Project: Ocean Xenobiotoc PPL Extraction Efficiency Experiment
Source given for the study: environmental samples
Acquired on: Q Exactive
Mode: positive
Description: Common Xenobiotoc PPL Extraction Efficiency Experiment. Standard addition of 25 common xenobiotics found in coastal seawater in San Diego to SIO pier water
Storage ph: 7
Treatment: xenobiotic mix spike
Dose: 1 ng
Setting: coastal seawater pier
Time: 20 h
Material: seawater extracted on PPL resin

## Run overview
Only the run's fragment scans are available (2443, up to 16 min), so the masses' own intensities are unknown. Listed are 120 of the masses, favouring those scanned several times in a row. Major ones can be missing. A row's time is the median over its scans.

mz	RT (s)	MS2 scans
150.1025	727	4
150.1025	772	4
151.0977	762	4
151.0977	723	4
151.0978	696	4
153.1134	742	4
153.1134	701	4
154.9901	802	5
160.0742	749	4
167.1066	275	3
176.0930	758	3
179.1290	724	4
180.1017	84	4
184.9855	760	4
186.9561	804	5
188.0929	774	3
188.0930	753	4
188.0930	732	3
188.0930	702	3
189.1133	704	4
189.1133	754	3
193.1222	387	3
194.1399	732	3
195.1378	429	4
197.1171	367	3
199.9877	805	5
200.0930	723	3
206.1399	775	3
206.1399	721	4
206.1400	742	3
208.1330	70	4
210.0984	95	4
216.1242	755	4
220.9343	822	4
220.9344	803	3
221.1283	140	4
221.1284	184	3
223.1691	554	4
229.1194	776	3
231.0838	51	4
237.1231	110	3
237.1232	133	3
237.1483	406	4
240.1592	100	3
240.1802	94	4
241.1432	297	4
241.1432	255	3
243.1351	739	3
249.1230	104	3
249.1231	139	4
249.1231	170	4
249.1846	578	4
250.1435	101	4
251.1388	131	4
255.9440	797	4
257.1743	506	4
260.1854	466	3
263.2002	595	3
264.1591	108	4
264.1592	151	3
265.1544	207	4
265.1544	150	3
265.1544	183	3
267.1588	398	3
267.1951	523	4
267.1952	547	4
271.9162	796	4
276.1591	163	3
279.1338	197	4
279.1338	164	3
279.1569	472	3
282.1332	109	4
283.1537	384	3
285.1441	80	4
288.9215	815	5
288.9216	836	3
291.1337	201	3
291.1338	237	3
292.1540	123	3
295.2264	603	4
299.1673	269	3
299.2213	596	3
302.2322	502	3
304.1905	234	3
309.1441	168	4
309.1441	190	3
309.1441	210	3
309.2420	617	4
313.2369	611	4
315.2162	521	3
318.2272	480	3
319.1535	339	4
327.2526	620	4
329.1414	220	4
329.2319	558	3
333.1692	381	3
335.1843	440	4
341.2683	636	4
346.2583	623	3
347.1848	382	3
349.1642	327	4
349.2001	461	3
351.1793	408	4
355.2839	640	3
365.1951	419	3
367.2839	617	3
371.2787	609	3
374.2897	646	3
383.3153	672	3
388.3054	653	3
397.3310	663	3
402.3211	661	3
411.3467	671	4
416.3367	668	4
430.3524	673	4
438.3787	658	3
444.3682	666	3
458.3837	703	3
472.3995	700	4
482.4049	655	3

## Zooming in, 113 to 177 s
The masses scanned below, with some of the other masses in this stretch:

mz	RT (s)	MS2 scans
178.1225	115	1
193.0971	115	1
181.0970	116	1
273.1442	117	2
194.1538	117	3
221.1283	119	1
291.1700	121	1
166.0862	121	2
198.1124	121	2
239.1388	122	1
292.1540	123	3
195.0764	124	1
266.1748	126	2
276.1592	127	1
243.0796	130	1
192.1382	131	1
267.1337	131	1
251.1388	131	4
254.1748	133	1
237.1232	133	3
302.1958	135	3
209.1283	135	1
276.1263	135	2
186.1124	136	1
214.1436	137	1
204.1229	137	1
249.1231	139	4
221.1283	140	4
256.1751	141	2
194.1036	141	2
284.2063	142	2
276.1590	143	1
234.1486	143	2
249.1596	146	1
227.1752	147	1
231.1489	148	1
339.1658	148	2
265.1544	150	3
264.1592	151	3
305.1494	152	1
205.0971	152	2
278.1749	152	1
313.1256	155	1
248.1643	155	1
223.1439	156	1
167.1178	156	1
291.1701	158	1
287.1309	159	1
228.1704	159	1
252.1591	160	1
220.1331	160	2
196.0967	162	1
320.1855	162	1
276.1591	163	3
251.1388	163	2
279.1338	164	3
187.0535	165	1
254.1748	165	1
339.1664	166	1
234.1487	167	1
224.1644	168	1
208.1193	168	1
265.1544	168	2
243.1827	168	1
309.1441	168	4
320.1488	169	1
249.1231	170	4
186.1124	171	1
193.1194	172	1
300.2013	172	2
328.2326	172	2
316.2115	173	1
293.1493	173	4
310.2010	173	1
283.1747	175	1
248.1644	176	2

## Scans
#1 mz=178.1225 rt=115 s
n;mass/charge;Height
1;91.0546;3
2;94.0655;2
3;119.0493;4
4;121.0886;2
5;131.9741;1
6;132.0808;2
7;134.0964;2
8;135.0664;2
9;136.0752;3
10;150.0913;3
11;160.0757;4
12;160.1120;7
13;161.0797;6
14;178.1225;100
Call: Likely formula C11H15NO ([M+H]+, ion C11H16NO+).
Candidates for C11H15NO [M+H]+, with the chance of each:
17% 4-(5-ethyl-2-pyridinyl)butan-2-one, CCc1ccc(CCC(C)=O)nc1
83% not listed
Assigned peaks:
91.0546: C7H7+ (loss of C4H9NO)
94.0655: C6H8N+ (loss of C5H8O)
119.0493: C8H7O+ (loss of C3H9N)
132.0808: C9H10N+ (loss of C2H6O)
134.0964: C9H12N+ (loss of C2H4O)
136.0752: C8H10NO+ (loss of C3H6)
150.0913: C9H12NO+ (loss of C2H4)
160.1120: C11H14N+ (loss of H2O)
178.1225: C11H16NO+ (precursor)

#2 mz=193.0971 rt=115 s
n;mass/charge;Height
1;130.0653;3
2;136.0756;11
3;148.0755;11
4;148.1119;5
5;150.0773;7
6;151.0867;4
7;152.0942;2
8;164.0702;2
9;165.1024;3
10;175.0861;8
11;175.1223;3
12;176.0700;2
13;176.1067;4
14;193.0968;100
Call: Tentative composition C10H13N2O2+.
Assigned peaks:
130.0653: C9H8N+ (loss of CH5NO2)
136.0756: C8H10NO+ (loss of C2H3NO)
148.0755: C9H10NO+ (loss of CH3NO)
151.0867: C8H11N2O+ (loss of C2H2O)
152.0942: C8H12N2O+•
164.0702: C9H10NO2+ (loss of CH3N)
165.1024: C9H13N2O+ (loss of CO)
175.0861: C10H11N2O+ (loss of H2O)
176.0700: C10H10NO2+ (loss of NH3)
193.0968: C10H13N2O2+ (precursor)

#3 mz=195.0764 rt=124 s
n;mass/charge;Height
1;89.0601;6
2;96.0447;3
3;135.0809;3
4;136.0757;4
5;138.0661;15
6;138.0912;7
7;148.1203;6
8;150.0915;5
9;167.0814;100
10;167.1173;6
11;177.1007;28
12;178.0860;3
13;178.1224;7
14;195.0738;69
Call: Mass differences fit CO to 167.0814. Fragments with one fitting formula: 167.0814 C8H11N2O2+, 138.0661 C6H8N3O+. Ranked ion formulas (unconfirmed): C9H11N2O3+, score 0.41. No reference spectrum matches.

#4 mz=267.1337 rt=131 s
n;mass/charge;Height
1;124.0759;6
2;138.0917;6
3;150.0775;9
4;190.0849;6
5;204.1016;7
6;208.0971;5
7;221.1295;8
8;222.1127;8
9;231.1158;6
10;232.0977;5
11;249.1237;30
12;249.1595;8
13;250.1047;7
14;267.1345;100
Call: Likely formula C13H18N2O4 ([M+H]+, ion C13H19N2O4+).
Assigned peaks:
124.0759: C7H10NO+
138.0917: C8H12NO+
204.1016: C12H14NO2+ (loss of CH5NO2)
208.0971: C11H14NO3+ (loss of C2H5NO)
221.1295: C12H17N2O2+ (loss of CH2O2)
222.1127: C12H16NO3+ (loss of CH3NO)
232.0977: C13H14NO3+ (loss of H2O + NH3)
249.1237: C13H17N2O3+ (loss of H2O)
267.1345: C13H19N2O4+ (precursor)

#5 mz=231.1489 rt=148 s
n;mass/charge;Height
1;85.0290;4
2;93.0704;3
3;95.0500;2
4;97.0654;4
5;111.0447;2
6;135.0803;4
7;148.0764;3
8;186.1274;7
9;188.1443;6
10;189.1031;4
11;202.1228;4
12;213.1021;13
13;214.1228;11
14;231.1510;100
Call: Tentative composition C14H19N2O+.
Assigned peaks:
93.0704: C7H9+
95.0500: C6H7O+
97.0654: C6H9O+
135.0803: C9H11O+ (loss of C5H8N2)
148.0764: C9H10NO+ (loss of C5H9N)
186.1274: C13H16N+ (loss of CH3NO)
188.1443: C13H18N+ (loss of HNCO)
189.1031: C11H13N2O+ (loss of C3H6)
202.1228: C13H16NO+ (loss of CH3N)
214.1228: C14H16NO+ (loss of NH3)
231.1510: C14H19N2O+ (precursor)

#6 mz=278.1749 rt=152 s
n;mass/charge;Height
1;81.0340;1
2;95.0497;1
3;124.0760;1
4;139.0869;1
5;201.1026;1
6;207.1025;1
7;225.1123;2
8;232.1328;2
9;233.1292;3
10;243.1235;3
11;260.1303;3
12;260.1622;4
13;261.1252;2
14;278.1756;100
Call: Likely formula C16H23NO3 ([M+H]+, ion C16H24NO3+).

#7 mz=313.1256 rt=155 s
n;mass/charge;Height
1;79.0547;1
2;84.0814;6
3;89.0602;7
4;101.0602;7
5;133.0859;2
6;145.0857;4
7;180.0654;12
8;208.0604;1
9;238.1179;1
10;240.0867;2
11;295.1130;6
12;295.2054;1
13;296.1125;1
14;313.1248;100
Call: Fragments with one fitting formula: 101.0602 C5H9O2+, 89.0602 C4H9O2+, 79.0547 C6H7+. No formula scored well. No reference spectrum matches.

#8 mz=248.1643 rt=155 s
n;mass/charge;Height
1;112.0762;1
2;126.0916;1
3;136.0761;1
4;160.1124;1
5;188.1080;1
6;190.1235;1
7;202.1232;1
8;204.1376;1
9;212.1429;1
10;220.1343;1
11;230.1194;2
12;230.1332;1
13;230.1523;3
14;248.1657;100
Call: Tentative composition C15H22NO2+.
Assigned peaks:
112.0762: C6H10NO+
126.0916: C7H12NO+
136.0761: C8H10NO+
160.1124: C11H14N+ (loss of C4H8O2)
188.1080: C12H14NO+ (loss of C3H8O)
190.1235: C12H16NO+ (loss of C3H6O)
202.1232: C13H16NO+ (loss of C2H6O)
212.1429: C15H18N+ (loss of 2 H2O)
220.1343: C13H18NO2+ (loss of C2H4)
248.1657: C15H22NO2+ (precursor)

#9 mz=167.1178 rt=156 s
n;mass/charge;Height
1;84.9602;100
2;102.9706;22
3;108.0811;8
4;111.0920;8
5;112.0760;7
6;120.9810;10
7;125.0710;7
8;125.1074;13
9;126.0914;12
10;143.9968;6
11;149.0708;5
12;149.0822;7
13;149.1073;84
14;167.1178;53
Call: Likely formula C9H14N2O ([M+H]+, ion C9H15N2O+).

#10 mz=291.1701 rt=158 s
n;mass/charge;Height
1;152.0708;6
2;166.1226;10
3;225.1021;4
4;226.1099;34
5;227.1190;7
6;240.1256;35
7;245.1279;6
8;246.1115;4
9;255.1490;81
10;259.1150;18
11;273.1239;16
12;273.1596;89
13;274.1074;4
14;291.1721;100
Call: Likely formula C16H22N2O3 ([M+H]+, ion C16H23N2O3+).
Assigned peaks:
152.0708: C8H10NO2+
166.1226: C10H16NO+
225.1021: C14H13N2O+
226.1099: C14H14N2O+•
227.1190: C14H15N2O+
240.1256: C15H16N2O+•
245.1279: C14H17N2O2+ (loss of C2H6O)
255.1490: C16H19N2O+ (loss of 2 H2O)
273.1596: C16H21N2O2+ (loss of H2O)
291.1721: C16H23N2O3+ (precursor)

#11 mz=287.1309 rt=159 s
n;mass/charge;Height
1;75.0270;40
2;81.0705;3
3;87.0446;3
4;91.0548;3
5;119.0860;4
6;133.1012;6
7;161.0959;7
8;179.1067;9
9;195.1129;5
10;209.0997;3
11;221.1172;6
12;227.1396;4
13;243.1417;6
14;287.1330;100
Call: Tentative composition C14H23O4S+.
Assigned peaks:
75.0270: C3H7S+
81.0705: C6H9+
87.0446: C4H7O2+
91.0548: C7H7+
119.0860: C9H11+
161.0959: C11H13O+
179.1067: C11H15O2+
209.0997: C12H17OS+ (loss of C2H6O3)
221.1172: C13H17O3+
243.1417: C13H23O2S+ (loss of CO2)
287.1330: C14H23O4S+ (precursor)

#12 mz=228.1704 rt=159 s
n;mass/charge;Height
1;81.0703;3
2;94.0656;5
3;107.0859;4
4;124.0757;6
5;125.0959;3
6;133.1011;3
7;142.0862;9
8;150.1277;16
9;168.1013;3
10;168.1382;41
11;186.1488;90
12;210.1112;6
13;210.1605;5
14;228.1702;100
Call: Tentative composition C11H22N3O2+.
Assigned peaks:
94.0656: C6H8N+
107.0859: C8H11+
124.0757: C7H10NO+
142.0862: C7H12NO2+ (loss of C4H10N2)
150.1277: C10H16N+ (loss of CH6N2O2)
168.1382: C10H18NO+ (loss of CH4N2O)
186.1488: C10H20NO2+ (loss of CH2N2)
210.1605: C11H20N3O+ (loss of H2O)
228.1702: C11H22N3O2+ (precursor)

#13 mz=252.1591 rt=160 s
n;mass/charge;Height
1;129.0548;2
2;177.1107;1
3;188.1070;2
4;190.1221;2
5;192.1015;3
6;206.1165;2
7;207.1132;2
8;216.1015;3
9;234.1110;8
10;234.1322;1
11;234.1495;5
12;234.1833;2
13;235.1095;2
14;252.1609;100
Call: Tentative composition C14H22NO3+.
Assigned peaks:
129.0548: C6H9O3+
188.1070: C12H14NO+
190.1221: C12H16NO+ (loss of C2H6O2)
192.1015: C11H14NO2+ (loss of C3H8O)
234.1495: C14H20NO2+ (loss of H2O)
252.1609: C14H22NO3+ (precursor)

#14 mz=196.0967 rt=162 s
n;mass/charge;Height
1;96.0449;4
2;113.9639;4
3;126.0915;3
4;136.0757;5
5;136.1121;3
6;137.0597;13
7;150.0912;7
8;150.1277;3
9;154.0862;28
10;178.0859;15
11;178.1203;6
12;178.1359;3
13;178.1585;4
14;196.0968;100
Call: The ion is C10H14NO3+.
Assigned peaks:
96.0449: C5H6NO+
126.0915: C7H12NO+ (loss of C3H2O2)
136.0757: C8H10NO+ (loss of C2H4O2)
137.0597: C8H9O2+ (loss of C2H5NO)
150.0912: C9H12NO+ (loss of CH2O2)
154.0862: C8H12NO2+ (loss of C2H2O)
178.0859: C10H12NO2+ (loss of H2O)
196.0968: C10H14NO3+ (precursor)

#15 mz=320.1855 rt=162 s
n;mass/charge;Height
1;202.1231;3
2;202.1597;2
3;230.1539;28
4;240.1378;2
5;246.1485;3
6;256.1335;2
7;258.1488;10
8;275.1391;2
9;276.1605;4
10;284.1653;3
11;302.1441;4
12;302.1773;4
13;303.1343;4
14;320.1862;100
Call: The ion is C18H26NO4+.
Assigned peaks:
202.1231: C13H16NO+
202.1597: C14H20N+
230.1539: C15H20NO+ (loss of C3H6O3)
240.1378: C16H18NO+
246.1485: C15H20NO2+ (loss of C3H6O2)
256.1335: C16H18NO2+
258.1488: C16H20NO2+ (loss of C2H6O2)
276.1605: C16H22NO3+ (loss of C2H4O)
284.1653: C18H22NO2+ (loss of 2 H2O)
320.1862: C18H26NO4+ (precursor)

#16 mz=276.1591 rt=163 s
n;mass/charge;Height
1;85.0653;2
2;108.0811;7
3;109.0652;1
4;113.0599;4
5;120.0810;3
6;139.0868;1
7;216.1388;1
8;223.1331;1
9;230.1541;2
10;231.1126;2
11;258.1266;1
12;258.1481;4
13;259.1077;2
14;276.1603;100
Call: The ion is C16H22NO3+.
Candidates for C16H21NO3 [M+H]+, with the chance of each:
9% Annotine, CC12CC34C5CCCN3CC=CC4(O)C1CC5OC2=O
4% O=C1CC2=C(CCCN3CCC4=CCC(O)CC423)CO1
87% not listed
Assigned peaks:
85.0653: C5H9O+
108.0811: C7H10N+
109.0652: C7H9O+
113.0599: C6H9O2+
120.0810: C8H10N+
216.1388: C14H18NO+ (loss of C2H4O2)
223.1331: C13H19O3+ (loss of C3H3N)
230.1541: C15H20NO+ (loss of CH2O2)
276.1603: C16H22NO3+ (precursor)

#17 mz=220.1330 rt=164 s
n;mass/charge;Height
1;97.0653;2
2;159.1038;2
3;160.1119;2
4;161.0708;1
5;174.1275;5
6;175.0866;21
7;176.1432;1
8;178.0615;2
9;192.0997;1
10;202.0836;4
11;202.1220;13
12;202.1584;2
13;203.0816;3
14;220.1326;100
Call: Likely formula C13H17NO2 ([M+H]+, ion C13H18NO2+).

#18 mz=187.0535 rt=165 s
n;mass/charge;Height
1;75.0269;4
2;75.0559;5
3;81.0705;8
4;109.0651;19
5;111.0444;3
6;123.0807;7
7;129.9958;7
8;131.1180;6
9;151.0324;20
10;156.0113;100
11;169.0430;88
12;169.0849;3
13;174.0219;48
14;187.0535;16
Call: Likely formula C7H10N2O2S ([M+H]+, ion C7H11N2O2S+).
Candidates for C7H10N2O2S [M+H]+, with the chance of each:
47% 2-(1-hydroxyethyl)-N-methyl-1,3-thiazole-4-carboxamide, CNC(=O)c1csc(C(C)O)n1
53% not listed
Assigned peaks:
75.0269: C3H7S+
75.0559: C2H7N2O+
81.0705: C6H9+
109.0651: C7H9O+ (loss of H2N2OS)
129.9958: C4H4NO2S+ (loss of C3H7N)
151.0324: C7H7N2S+ (loss of 2 H2O)
156.0113: C6H6NO2S+ (loss of CH5N)
169.0430: C7H9N2OS+ (loss of H2O)
187.0535: C7H11N2O2S+ (precursor)

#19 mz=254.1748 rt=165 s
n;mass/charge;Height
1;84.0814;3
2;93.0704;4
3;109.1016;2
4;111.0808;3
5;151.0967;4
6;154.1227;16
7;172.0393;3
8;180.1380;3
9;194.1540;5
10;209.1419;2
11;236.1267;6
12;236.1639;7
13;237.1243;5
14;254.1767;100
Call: Likely formula C14H23NO3 ([M+H]+, ion C14H24NO3+).
Candidates for C14H23NO3 [M+H]+, with the chance of each:
42% tert-butyl 2-formyl-7-azaspiro[3.5]nonane-7-carboxylate, CC(C)(C)OC(=O)N1CCC2(CC1)CC(C=O)C2
11% CC(C)(C)OC(=O)N1CCCC(C(=O)C2CC2)C1
3% CC(C)(C)OC(=O)N1CCCC2(C=O)CCCC12
44% not listed
Assigned peaks:
84.0814: C5H10N+
93.0704: C7H9+
109.1016: C8H13+
111.0808: C7H11O+
154.1227: C9H16NO+
180.1380: C11H18NO+ (loss of C3H6O2)
194.1540: C12H20NO+ (loss of C2H4O2)
209.1419: C12H19NO2+•
254.1767: C14H24NO3+ (precursor)

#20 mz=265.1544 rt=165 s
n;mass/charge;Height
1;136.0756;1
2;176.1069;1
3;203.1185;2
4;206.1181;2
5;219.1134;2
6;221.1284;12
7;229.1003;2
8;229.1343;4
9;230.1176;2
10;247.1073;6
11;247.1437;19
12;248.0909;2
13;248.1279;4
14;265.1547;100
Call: The ion is C14H21N2O3+.
Assigned peaks:
136.0756: C8H10NO+
176.1069: C11H14NO+ (loss of C3H7NO2)
203.1185: C12H15N2O+ (loss of C2H6O2)
206.1181: C12H16NO2+ (loss of C2H5NO)
219.1134: C12H15N2O2+ (loss of C2H6O)
221.1284: C12H17N2O2+ (loss of C2H4O)
229.1343: C14H17N2O+ (loss of 2 H2O)
230.1176: C14H16NO2+ (loss of H2O + NH3)
247.1437: C14H19N2O2+ (loss of H2O)
248.1279: C14H18NO3+ (loss of NH3)
265.1547: C14H21N2O3+ (precursor)

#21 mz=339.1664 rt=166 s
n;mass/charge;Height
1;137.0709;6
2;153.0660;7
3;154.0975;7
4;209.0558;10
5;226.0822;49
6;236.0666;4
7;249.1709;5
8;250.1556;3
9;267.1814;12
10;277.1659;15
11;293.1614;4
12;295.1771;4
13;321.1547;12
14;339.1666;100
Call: Tentative composition C15H23N4O5+.
Assigned peaks:
137.0709: C7H9N2O+
153.0660: C7H9N2O2+
154.0975: C7H12N3O+
209.0558: C9H9N2O4+
226.0822: C9H12N3O4+
236.0666: C10H10N3O4+
249.1709: C13H21N4O+ (loss of C2H2O4)
250.1556: C13H20N3O2+ (loss of C2H3NO3)
267.1814: C13H23N4O2+ (loss of C2O3)
277.1659: C14H21N4O2+ (loss of CH2O3)
293.1614: C14H21N4O3+ (loss of CH2O2)
295.1771: C14H23N4O3+ (loss of CO2)
339.1666: C15H23N4O5+ (precursor)

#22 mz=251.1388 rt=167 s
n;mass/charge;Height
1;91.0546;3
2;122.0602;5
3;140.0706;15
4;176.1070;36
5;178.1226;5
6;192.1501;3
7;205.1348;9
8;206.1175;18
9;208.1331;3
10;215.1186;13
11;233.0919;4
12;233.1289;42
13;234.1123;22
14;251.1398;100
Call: The ion is C13H19N2O3+.
Assigned peaks:
91.0546: C7H7+
122.0602: C7H8NO+
140.0706: C7H10NO2+
176.1070: C11H14NO+ (loss of C2H5NO2)
178.1226: C11H16NO+ (loss of C2H3NO2)
205.1348: C12H17N2O+ (loss of CH2O2)
206.1175: C12H16NO2+ (loss of CH3NO)
208.1331: C12H18NO2+ (loss of HNCO)
215.1186: C13H15N2O+ (loss of 2 H2O)
233.1289: C13H17N2O2+ (loss of H2O)
234.1123: C13H16NO3+ (loss of NH3)
251.1398: C13H19N2O3+ (precursor)

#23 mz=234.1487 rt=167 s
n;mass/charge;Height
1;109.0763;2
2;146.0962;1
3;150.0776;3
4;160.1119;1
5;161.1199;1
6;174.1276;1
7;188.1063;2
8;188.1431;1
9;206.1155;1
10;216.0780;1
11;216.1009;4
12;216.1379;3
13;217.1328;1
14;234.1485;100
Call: Tentative composition C14H20NO2+.

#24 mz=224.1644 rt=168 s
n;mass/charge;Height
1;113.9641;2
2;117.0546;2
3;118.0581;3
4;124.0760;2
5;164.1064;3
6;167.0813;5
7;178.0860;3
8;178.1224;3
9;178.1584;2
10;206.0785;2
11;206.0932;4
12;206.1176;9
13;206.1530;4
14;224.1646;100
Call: Tentative composition C13H22NO2+.

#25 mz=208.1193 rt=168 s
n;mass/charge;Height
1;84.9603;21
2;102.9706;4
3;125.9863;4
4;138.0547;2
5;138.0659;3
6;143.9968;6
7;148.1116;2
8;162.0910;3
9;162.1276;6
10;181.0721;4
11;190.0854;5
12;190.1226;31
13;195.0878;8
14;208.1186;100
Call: Tentative composition C9H14N5O+. This spectrum alone may not be enough to confirm it.

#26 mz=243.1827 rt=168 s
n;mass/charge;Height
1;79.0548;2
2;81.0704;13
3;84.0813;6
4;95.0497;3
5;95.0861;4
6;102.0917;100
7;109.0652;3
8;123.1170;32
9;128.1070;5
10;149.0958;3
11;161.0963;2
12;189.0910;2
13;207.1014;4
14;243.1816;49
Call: Fragments with one fitting formula: 123.1170 C9H15+, 102.0917 C5H12NO+, 84.0813 C5H10N+, 81.0704 C6H9+. No formula scored well. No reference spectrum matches.

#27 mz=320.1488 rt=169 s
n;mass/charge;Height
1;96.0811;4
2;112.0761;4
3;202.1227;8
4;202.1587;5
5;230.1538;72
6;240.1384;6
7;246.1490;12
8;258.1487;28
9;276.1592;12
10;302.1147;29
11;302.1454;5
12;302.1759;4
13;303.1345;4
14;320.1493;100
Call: Likely formula C17H21NO5 ([M+H]+, ion C17H22NO5+).
Assigned peaks:
96.0811: C6H10N+
112.0761: C6H10NO+
202.1227: C13H16NO+
202.1587: C14H20N+
230.1538: C15H20NO+ (loss of C2H2O4)
240.1384: C16H18NO+ (loss of CH4O4)
246.1490: C15H20NO2+ (loss of C2H2O3)
258.1487: C16H20NO2+ (loss of CH2O3)
276.1592: C16H22NO3+ (loss of CO2)
302.1147: C17H18O5+•
320.1493: C17H22NO5+ (precursor)

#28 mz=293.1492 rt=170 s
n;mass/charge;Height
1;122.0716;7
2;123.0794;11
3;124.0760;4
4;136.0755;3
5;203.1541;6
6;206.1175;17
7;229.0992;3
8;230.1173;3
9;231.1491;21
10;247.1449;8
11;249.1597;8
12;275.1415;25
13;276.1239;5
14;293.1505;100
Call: The ion is C15H21N2O4+. This scan alone may not settle the call.
Assigned peaks:
124.0760: C7H10NO+
136.0755: C8H10NO+
203.1541: C13H19N2+ (loss of C2H2O4)
206.1175: C12H16NO2+ (loss of C3H5NO2)
230.1173: C14H16NO2+ (loss of CH5NO2)
231.1491: C14H19N2O+ (loss of CH2O3)
247.1449: C14H19N2O2+ (loss of CH2O2)
249.1597: C14H21N2O2+ (loss of CO2)
276.1239: C15H18NO4+ (loss of NH3)
293.1505: C15H21N2O4+ (precursor)

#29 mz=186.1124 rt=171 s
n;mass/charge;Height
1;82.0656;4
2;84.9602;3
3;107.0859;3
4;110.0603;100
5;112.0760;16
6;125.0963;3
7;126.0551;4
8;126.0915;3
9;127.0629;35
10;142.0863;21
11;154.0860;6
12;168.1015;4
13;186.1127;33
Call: The ion is C9H16NO3+.
Assigned peaks:
82.0656: C5H8N+
110.0603: C6H8NO+ (loss of C3H8O2)
112.0760: C6H10NO+ (loss of C3H6O2)
142.0863: C7H12NO2+ (loss of C2H4O)
154.0860: C8H12NO2+ (loss of CH4O)
186.1127: C9H16NO3+ (precursor)

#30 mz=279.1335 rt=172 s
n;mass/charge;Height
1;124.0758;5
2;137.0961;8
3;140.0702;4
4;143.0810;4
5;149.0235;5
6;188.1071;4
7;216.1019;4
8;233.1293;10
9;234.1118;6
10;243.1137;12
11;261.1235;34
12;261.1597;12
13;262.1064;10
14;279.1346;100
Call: Tentative composition C14H19N2O4+.
Assigned peaks:
124.0758: C7H10NO+
137.0961: C9H13O+
140.0702: C7H10NO2+
143.0810: C6H11N2O2+
149.0235: C8H5O3+
188.1071: C12H14NO+ (loss of C2H5NO3)
216.1019: C13H14NO2+ (loss of CH5NO2)
233.1293: C13H17N2O2+ (loss of CH2O2)
243.1137: C14H15N2O2+ (loss of 2 H2O)
261.1235: C14H17N2O3+ (loss of H2O)
279.1346: C14H19N2O4+ (precursor)

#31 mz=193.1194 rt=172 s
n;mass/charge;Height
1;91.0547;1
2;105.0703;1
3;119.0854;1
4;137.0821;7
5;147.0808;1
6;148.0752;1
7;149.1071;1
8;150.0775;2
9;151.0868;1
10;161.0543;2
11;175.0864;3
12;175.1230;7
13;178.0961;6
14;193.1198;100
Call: Tentative composition C8H13N6+.
Assigned peaks:
137.0821: C6H9N4+ (loss of C2H4N2)
148.0752: C7H8N4+•
150.0775: C6H8N5+ (loss of C2H5N)
175.0864: C8H9N5+•
178.0961: C7H10N6+•
193.1198: C8H13N6+ (precursor)

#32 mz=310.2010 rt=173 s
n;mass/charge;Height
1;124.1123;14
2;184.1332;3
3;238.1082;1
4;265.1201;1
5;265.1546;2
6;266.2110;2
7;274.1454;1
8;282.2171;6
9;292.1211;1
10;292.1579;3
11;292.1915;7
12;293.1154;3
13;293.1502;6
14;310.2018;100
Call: Tentative composition C17H28NO4+.
Assigned peaks:
124.1123: C8H14N+
184.1332: C10H18NO2+
238.1082: C12H16NO4+ (loss of C5H12)
266.2110: C16H28NO2+ (loss of CO2)
292.1915: C17H26NO3+ (loss of H2O)
310.2018: C17H28NO4+ (precursor)

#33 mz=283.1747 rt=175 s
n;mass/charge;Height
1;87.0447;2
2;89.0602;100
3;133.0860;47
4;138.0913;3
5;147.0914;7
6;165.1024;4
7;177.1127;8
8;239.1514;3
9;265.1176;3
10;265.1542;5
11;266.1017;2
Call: Hexaethylene glycol, C12H26O7, [M+H]+, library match (level 2). SMILES O(CCOCCO)CCOCCOCCOCCO.
Assigned peaks:
87.0447: C4H7O2+
89.0602: C4H9O2+ (*CCOCCO)
177.1127: C8H17O4+ (*CCOCCOCCOCCO)

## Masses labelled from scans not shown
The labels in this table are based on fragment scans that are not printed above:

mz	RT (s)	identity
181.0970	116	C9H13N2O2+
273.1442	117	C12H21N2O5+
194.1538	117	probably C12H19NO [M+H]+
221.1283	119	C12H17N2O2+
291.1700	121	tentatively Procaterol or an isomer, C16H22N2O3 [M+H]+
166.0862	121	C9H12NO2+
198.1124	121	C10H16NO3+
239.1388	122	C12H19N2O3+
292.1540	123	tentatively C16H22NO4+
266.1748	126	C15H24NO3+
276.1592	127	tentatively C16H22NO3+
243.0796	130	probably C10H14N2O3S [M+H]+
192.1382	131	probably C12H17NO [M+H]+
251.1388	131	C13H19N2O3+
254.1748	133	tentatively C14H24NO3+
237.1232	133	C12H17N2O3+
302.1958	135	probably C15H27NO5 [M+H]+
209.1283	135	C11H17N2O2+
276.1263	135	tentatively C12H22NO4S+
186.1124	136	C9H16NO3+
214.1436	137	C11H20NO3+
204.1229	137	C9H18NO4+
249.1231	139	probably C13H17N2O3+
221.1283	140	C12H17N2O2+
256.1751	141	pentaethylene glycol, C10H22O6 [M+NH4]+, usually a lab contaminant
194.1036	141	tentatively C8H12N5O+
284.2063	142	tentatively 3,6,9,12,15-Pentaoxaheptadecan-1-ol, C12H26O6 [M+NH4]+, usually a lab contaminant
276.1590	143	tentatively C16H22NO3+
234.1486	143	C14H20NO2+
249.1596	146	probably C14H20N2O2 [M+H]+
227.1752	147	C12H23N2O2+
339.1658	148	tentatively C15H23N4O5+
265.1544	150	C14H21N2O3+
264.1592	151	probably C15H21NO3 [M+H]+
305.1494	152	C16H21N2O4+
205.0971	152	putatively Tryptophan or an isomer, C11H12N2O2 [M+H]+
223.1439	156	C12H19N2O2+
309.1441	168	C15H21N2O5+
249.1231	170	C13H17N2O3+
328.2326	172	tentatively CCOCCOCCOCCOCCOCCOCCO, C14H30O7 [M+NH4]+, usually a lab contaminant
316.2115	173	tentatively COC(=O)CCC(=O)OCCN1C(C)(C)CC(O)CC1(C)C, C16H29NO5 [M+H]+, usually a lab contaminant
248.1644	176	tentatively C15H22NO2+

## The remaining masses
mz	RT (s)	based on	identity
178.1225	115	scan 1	probably C11H15NO [M+H]+
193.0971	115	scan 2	tentatively C10H13N2O2+
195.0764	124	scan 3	unknown
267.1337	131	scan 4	probably C13H18N2O4 [M+H]+
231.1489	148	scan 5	tentatively C14H19N2O+
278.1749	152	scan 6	probably C16H23NO3 [M+H]+
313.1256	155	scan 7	unknown
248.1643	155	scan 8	tentatively C15H22NO2+
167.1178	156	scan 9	probably C9H14N2O [M+H]+
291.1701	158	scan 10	probably C16H22N2O3 [M+H]+
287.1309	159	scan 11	tentatively C14H23O4S+
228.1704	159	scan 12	tentatively C11H22N3O2+
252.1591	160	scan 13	tentatively C14H22NO3+
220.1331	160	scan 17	probably C13H17NO2 [M+H]+
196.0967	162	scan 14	C10H14NO3+
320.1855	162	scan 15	C18H26NO4+
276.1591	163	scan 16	C16H22NO3+
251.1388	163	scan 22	C13H19N2O3+
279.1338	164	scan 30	tentatively C14H19N2O4+
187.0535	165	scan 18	probably C7H10N2O2S [M+H]+
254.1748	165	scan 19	probably C14H23NO3 [M+H]+
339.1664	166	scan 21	tentatively C15H23N4O5+
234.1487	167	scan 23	tentatively C14H20NO2+
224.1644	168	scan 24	tentatively C13H22NO2+
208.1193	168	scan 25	tentatively C9H14N5O+
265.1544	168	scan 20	C14H21N2O3+
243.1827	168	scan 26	unknown
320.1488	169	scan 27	probably C17H21NO5 [M+H]+
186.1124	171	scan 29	C9H16NO3+
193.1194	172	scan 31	tentatively C8H13N6+
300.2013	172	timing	probably [M+NH4]+ of the molecule that gives 283.1747 (putatively Hexaethylene glycol), usually a lab contaminant
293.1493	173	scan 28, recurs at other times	probably C15H21N2O4+ (perhaps background, or a peak's tail)
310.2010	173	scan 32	tentatively C17H28NO4+
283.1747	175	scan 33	putatively Hexaethylene glycol, C12H26O7 [M+H]+, usually a lab contaminant

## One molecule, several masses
- At 175 s, 2 masses probably come from one molecule, putatively Hexaethylene glycol (C12H26O7), usually a lab contaminant: 283.1747 [M+H]+ and 300.2013 [M+NH4]+.